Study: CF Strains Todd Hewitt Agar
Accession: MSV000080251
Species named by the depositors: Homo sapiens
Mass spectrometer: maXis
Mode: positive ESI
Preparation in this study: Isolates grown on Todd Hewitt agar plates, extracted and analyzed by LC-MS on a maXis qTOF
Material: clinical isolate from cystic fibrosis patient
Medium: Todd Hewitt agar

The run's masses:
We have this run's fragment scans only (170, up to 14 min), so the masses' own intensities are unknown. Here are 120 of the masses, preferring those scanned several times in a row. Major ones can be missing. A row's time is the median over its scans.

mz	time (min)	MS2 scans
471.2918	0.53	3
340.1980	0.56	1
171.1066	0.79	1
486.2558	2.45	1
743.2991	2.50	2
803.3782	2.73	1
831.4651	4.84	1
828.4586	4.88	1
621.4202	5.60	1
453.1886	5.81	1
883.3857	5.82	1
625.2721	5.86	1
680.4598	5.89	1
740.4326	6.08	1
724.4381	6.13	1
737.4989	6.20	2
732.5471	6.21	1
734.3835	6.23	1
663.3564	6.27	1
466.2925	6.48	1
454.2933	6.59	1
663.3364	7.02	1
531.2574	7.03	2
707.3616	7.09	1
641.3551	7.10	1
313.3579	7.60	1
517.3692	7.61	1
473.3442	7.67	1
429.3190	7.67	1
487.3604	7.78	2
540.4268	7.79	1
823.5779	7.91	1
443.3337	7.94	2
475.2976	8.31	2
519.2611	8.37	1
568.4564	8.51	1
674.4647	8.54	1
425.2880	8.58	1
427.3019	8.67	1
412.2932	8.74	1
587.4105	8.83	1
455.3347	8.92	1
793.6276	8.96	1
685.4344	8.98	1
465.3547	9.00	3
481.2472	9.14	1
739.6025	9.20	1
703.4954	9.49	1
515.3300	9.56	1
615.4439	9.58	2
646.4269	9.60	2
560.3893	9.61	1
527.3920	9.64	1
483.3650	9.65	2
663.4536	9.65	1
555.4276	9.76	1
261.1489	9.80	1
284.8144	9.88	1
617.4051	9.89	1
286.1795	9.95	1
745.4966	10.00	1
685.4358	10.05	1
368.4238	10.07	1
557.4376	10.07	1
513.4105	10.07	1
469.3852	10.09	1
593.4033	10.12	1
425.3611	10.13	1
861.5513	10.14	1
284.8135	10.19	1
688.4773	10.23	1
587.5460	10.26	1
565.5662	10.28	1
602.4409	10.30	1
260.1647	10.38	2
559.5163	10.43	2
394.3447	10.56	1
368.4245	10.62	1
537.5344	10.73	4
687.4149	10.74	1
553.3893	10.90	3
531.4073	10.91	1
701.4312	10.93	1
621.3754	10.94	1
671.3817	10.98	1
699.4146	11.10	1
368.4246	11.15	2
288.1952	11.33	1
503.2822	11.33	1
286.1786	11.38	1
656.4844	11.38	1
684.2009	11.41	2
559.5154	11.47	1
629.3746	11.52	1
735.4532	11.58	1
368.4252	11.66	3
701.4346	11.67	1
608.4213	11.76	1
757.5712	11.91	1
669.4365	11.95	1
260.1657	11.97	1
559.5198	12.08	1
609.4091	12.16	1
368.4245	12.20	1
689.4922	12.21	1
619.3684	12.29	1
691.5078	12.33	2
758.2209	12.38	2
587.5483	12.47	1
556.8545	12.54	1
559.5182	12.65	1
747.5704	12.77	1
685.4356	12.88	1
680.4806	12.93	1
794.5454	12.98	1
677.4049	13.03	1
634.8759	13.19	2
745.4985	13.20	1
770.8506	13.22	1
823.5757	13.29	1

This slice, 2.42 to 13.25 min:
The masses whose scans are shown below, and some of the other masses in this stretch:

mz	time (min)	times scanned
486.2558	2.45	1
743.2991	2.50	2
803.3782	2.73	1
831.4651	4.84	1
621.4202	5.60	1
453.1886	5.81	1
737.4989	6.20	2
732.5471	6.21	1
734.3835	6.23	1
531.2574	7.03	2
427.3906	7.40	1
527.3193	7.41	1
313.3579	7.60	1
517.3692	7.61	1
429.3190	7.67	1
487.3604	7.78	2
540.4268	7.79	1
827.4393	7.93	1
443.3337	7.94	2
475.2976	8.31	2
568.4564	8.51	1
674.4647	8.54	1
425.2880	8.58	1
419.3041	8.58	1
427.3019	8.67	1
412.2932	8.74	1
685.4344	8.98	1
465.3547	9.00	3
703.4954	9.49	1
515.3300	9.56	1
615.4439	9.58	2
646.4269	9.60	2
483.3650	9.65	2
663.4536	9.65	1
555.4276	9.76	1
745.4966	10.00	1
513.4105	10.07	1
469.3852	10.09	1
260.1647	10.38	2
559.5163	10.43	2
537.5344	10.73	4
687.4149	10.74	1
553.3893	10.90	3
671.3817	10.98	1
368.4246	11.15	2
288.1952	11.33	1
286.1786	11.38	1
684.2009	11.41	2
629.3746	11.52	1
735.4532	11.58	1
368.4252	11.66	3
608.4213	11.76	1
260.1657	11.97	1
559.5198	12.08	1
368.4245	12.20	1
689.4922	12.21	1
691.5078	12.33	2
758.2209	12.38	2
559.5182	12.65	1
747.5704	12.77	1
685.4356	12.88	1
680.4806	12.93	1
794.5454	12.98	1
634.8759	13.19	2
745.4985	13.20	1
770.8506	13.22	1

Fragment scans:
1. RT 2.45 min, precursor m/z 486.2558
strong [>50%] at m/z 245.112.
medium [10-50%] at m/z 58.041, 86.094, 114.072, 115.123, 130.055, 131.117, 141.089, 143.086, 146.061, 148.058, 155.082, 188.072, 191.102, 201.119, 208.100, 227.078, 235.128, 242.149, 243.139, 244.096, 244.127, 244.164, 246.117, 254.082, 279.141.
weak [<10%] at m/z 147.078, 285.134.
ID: Low-mass fragments fit 143.086 C11H11+, 115.123 C6H15N2+.

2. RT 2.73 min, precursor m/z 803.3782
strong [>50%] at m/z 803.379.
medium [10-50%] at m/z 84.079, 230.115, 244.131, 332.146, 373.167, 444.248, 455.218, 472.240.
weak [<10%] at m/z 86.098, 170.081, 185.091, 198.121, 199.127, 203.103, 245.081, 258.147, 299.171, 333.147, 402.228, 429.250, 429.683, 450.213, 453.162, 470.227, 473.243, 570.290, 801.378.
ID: Low-mass fragments fit 84.079 C5H10N+. Commonly read as 84.079 (lysine or pipecolate immonium), though other structures fit.

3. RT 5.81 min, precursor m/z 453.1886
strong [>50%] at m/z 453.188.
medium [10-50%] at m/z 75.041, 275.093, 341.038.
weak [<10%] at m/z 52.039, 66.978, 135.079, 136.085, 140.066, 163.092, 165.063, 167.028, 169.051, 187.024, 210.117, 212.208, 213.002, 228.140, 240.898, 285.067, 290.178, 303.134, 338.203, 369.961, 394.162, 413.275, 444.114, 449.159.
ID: Tentative composition C24H30NaO7+. Another ion of the same compound would help confirm this.

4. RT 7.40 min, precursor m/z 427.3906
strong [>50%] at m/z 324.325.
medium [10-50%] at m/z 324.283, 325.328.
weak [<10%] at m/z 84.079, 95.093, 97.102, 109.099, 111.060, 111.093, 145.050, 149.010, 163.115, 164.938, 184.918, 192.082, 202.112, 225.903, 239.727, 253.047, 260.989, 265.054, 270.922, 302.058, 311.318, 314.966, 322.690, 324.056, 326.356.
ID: Tentative composition C25H51N2O3+.
Structure candidates for C25H50N2O3 [M+H]+, most likely first:
- carboxymethyl-dimethyl-[3-(octadecanoylamino)propyl]azanium, CCCCCCCCCCCCCCCCCC(=O)NCCC[N+](C)(C)CC(=O)[O-], p=0.38
- CC(C)CCCCCCCCCCCCCCC(=O)NCCC[N+](C)(C)CC(=O)[O-], p=0.05
- something else, p=0.57
Fragment ions:
- 84.079 C5H10N+
- 97.102 C7H13+
- 324.325 C21H42NO+ (C4H9NO2 lost)

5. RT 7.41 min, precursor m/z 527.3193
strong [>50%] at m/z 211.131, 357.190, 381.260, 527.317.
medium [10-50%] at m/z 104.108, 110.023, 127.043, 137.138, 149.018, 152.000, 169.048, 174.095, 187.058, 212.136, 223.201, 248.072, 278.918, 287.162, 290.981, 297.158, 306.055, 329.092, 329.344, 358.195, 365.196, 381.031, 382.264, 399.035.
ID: Likely Rha-C10-C10, CCCCCCCC(CC(=O)O)OC(=O)CC(CCCCCCC)OC1OC(C)C(O)C(O)C1O or a close isomer (C26H48O9, [M+Na]+).

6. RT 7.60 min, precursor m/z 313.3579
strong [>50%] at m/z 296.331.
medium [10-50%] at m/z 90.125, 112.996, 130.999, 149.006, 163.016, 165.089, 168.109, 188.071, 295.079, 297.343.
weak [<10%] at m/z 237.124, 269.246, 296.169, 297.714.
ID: Tentative composition C20H45N2+. Some main peaks are unassigned, so the spectrum may be mixed.

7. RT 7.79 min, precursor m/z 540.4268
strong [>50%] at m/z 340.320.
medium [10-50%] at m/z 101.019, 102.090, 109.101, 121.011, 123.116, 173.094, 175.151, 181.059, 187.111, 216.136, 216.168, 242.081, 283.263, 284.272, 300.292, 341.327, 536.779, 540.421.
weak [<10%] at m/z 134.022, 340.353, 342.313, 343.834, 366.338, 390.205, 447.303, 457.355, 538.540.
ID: Tentative composition C31H58NO6+.
Fragment ions:
- 102.090 C5H12NO+
- 109.101 C8H13+
- 123.116 C9H15+
- 134.022 C7H4NO2+
- 173.094 C12H13O+
- 187.111 C13H15O+
- 216.136 C14H18NO+
- 283.263 C18H35O2+
- 340.320 C21H42NO2+
- 366.338 C23H44NO2+ (C8H14O4 lost)
- 540.421 C31H58NO6+ precursor

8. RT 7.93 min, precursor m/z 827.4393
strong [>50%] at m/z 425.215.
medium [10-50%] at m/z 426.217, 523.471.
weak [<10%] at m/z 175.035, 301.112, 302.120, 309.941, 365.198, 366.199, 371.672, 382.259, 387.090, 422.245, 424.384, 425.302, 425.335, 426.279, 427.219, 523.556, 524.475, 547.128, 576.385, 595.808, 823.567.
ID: Tentative composition C40H68NaO16+. A better scan would help confirm this.
Fragment ions:
- 301.112 C10H21O10+

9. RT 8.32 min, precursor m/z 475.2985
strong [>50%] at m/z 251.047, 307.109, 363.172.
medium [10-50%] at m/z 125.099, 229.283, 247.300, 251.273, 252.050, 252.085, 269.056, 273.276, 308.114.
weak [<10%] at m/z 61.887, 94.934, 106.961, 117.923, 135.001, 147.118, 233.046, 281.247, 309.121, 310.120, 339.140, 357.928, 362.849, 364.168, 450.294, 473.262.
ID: Tentative composition C28H44O4P+. Likely class: Organic phosphoric acids and derivatives.
Structure candidates for C28H43O4P [M+H]+, most likely first:
- CC(C)(C)CC(C)(C)c1ccc(OP(=O)(O)Oc2ccc(C(C)(C)CC(C)(C)C)cc2)cc1, p=0.20
- bis(4-tert-butylphenyl) 2-ethylhexyl phosphate, CCCCC(CC)COP(=O)(Oc1ccc(C(C)(C)C)cc1)Oc1ccc(C(C)(C)C)cc1, p=0.05
- bis(2,4-ditert-butylphenyl) hydrogen phosphate, CC(C)(C)c1ccc(OP(=O)(O)Oc2ccc(C(C)(C)C)cc2C(C)(C)C)c(C(C)(C)C)c1, p=0.04
- bis(4-octylphenyl) hydrogen phosphate, CCCCCCCCc1ccc(OP(=O)(O)Oc2ccc(CCCCCCCC)cc2)cc1, p=0.04
- something else, p=0.67
Fragment ions:
- 251.273 C18H35+
- 307.109 C16H20O4P+ (C12H24 lost)
- 363.172 C20H28O4P+ (C8H16 lost)

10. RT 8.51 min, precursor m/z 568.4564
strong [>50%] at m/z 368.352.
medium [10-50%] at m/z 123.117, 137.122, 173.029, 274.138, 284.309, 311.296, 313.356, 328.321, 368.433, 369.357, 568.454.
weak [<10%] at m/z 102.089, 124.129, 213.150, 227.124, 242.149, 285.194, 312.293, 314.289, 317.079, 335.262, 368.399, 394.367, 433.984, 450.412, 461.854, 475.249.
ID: Likely formula C33H61NO6 ([M+H]+, ion C33H62NO6+). A better scan would help confirm this.
Structure candidates for C33H61NO6 [M+H]+, most likely first:
- CCCCCCCCCCCCCCCCCC(=O)OCCN1C(C)(C)CC(OC(=O)CCC(=O)O)CC1(C)C (in silico), p=0.18
- something else, p=0.82
Fragment ions:
- 123.117 C9H15+
- 328.321 C20H42NO2+
- 368.352 C23H46NO2+
- 394.367 C25H48NO2+ (C8H14O4 lost)
- 450.412 C32H52N+
- 568.454 C33H62NO6+ precursor

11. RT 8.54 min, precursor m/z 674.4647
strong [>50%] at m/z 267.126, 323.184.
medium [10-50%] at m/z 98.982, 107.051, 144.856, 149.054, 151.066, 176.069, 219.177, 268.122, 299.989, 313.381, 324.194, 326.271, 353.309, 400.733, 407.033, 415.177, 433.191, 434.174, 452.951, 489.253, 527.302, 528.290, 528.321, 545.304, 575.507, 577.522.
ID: Tentative composition C39H64NO8+. Another ion of the same compound would help confirm this. Some main peaks are unassigned, so the spectrum may be mixed.

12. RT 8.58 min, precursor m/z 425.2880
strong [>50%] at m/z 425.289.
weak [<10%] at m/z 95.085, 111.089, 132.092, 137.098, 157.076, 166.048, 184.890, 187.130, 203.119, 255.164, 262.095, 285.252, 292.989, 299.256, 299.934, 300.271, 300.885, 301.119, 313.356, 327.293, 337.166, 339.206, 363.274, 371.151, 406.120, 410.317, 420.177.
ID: Tentative composition C22H42NaO6+. A better scan would help confirm this.

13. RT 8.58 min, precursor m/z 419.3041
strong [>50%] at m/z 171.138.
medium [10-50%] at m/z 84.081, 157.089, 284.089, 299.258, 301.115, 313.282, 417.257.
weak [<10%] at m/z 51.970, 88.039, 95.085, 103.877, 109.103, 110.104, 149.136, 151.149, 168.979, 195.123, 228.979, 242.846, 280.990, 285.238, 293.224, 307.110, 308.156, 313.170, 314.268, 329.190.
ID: Low-mass fragments fit 151.149 C11H19+, 95.085 C7H11+, 88.039 C3H6NO2+, 84.081 C5H10N+.

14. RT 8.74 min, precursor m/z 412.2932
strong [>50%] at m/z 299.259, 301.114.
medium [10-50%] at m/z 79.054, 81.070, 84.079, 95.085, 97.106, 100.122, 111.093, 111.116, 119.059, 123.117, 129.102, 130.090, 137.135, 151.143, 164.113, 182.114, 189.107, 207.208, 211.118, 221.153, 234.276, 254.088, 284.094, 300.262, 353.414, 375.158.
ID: Low-mass fragments fit 123.117 C9H15+, 111.116 C8H15+, 84.079 C5H10N+, 81.070 C6H9+, 79.054 C6H7+. Commonly read as 84.079 (lysine or pipecolate immonium), though other structures fit.

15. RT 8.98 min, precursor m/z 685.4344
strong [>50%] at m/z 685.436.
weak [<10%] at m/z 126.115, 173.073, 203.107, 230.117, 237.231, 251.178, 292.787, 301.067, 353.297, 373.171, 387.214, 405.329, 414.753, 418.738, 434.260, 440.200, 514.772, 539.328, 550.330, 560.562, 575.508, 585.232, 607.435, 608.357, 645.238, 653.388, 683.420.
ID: Composition C42H63NaO4P+; not identified further. Another ion of the same compound would help confirm this.

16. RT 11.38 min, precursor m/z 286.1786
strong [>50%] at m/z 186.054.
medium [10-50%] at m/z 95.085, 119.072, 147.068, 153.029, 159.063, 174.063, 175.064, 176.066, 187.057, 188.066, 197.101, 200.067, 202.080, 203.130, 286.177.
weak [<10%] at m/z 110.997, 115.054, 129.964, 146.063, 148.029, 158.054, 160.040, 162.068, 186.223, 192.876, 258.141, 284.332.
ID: Likely formula C18H23NO2 ([M+H]+, ion C18H24NO2+). A better scan would help confirm this.
Structure candidates for C18H23NO2 [M+H]+, most likely first:
- 1-hydroxy-2-(non-1-en-1-yl)quinolin-4-one, CCCCCCCC=Cc1cc(=O)c2ccccc2n1O, p=0.28
- CCCCCCCC=Cc1[nH]c2ccccc2c(=O)c1O (in silico), p=0.10
- something else, p=0.62
Fragment ions:
- 95.085 C7H11+ (C11H13NO2 lost)
- 115.054 C9H7+ (C9H17NO2 lost)
- 160.040 C9H6NO2+ (C9H18 lost)
- 186.054 C11H8NO2+ (C7H16 lost)
- 286.177 C18H24NO2+ precursor

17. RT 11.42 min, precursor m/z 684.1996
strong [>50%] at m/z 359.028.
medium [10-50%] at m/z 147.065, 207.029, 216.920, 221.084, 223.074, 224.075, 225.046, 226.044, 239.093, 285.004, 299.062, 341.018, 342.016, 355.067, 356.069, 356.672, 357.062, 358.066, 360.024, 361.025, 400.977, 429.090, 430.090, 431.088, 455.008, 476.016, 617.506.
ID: Reads as siloxane background ion. A better scan would help confirm this.

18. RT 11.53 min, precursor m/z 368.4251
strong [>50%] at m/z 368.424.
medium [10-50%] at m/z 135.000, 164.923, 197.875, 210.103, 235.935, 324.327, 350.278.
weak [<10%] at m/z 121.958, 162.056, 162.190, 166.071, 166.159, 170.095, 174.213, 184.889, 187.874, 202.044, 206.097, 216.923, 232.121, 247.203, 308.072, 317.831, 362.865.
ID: Tentative composition C25H54N+. A better scan would help confirm this.

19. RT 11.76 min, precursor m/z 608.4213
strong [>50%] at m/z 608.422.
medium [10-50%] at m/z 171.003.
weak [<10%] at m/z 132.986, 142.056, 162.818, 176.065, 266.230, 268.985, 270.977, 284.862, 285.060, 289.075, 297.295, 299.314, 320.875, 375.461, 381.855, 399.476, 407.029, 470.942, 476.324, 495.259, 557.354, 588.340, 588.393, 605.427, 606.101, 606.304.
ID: Tentative composition C38H55N3NaO2+. Another ion of the same compound would help confirm this.

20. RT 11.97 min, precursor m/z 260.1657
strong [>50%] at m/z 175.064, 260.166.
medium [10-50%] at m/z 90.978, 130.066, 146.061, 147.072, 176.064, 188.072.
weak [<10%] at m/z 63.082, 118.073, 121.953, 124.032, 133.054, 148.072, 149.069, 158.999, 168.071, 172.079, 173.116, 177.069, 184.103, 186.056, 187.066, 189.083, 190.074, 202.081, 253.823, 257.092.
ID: Likely formula C16H21NO2 ([M+H]+, ion C16H22NO2+).

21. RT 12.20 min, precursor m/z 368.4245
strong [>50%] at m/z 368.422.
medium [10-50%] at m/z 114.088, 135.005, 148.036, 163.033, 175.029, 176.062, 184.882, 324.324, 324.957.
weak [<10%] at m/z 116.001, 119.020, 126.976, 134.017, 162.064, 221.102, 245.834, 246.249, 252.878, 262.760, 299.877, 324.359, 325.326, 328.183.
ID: Tentative composition C25H54N+.

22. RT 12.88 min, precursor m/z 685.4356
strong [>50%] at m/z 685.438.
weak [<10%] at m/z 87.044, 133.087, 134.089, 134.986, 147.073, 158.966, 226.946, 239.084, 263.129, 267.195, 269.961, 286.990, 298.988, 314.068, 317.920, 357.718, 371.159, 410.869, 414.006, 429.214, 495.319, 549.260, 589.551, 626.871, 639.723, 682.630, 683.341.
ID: Composition C42H63NaO4P+; not identified further. Another ion of the same compound would help confirm this.

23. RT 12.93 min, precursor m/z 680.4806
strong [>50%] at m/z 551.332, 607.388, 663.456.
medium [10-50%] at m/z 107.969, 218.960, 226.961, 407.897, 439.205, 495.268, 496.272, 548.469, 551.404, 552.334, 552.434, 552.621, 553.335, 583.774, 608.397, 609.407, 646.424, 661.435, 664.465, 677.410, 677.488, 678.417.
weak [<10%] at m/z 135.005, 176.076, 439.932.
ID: Tentative composition C42H67NO4P+.
Fragment ions:
- 439.205 C26H32O4P+
- 495.268 C30H40O4P+ (C12H27N lost)
- 607.388 C38H56O4P+ (C4H11N lost)
- 609.407 C38H58O4P+ (C4H9N lost)
- 663.456 C42H64O4P+ (NH3 lost)

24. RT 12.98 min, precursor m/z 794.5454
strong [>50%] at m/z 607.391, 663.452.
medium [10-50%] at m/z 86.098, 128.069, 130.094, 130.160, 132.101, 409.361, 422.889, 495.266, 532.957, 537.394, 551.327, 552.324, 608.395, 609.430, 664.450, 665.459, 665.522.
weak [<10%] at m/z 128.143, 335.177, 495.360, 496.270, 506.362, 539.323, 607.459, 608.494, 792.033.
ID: Low-mass fragments fit 130.160 C8H20N+, 128.143 C8H18N+.

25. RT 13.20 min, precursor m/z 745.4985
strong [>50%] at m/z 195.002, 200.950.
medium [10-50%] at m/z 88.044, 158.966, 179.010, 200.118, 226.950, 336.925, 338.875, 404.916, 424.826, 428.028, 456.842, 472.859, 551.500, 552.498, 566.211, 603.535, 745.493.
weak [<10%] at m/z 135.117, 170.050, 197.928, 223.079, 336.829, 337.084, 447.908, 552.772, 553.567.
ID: Tentative composition C38H75NaO10P+.

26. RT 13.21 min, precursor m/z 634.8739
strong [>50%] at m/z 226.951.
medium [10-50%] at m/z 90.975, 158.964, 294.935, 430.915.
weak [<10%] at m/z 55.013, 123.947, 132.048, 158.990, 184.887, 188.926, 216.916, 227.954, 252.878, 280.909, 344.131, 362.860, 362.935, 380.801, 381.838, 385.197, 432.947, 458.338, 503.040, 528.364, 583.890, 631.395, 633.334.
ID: Reads as salt cluster ion. A better scan would help confirm this.

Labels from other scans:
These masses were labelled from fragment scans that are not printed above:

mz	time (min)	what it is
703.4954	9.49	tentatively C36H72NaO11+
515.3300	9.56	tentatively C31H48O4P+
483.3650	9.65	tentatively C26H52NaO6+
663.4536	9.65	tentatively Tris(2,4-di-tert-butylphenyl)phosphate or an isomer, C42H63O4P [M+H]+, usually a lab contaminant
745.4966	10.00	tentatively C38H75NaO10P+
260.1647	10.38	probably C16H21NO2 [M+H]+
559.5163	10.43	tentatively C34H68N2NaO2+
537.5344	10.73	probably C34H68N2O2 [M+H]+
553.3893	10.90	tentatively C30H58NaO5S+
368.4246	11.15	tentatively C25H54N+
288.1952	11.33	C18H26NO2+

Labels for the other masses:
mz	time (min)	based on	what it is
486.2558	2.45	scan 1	unknown
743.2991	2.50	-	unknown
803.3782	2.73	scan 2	unknown
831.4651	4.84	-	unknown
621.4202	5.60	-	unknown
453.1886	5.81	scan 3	tentatively C24H30NaO7+
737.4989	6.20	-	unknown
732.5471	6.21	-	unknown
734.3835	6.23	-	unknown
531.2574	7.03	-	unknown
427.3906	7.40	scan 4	tentatively C25H51N2O3+
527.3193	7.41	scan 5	likely Rha-C10-C10 or an isomer, C26H48O9 [M+Na]+
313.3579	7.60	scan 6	tentatively C20H45N2+ (the spectrum may be mixed)
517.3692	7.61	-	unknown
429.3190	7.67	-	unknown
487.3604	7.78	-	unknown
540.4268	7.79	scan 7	tentatively C31H58NO6+
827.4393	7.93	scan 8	tentatively C40H68NaO16+
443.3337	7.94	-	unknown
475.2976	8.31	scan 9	tentatively C28H44O4P+
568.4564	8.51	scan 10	probably C33H61NO6 [M+H]+
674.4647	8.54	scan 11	tentatively C39H64NO8+ (the spectrum may be mixed)
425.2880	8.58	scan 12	tentatively C22H42NaO6+
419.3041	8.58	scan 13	unknown
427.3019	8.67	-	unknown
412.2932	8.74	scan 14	unknown
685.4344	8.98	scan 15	probably C42H63NaO4P+
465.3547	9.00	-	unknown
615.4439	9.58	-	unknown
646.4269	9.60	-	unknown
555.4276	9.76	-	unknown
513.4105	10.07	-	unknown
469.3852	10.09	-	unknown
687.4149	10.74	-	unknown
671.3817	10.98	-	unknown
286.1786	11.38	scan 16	probably C18H23NO2 [M+H]+
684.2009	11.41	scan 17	probably a siloxane background ion
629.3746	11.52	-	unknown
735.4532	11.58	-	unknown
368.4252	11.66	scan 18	tentatively C25H54N+
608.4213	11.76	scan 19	tentatively C38H55N3NaO2+
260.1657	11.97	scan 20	probably C16H21NO2 [M+H]+
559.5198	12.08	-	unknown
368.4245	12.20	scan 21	tentatively C25H54N+
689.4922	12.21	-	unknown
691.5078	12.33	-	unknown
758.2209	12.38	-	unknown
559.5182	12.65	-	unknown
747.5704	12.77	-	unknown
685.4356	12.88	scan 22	probably C42H63NaO4P+
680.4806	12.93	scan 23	tentatively C42H67NO4P+
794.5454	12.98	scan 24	unknown
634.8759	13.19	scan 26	probably a salt cluster ion
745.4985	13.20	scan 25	tentatively C38H75NaO10P+
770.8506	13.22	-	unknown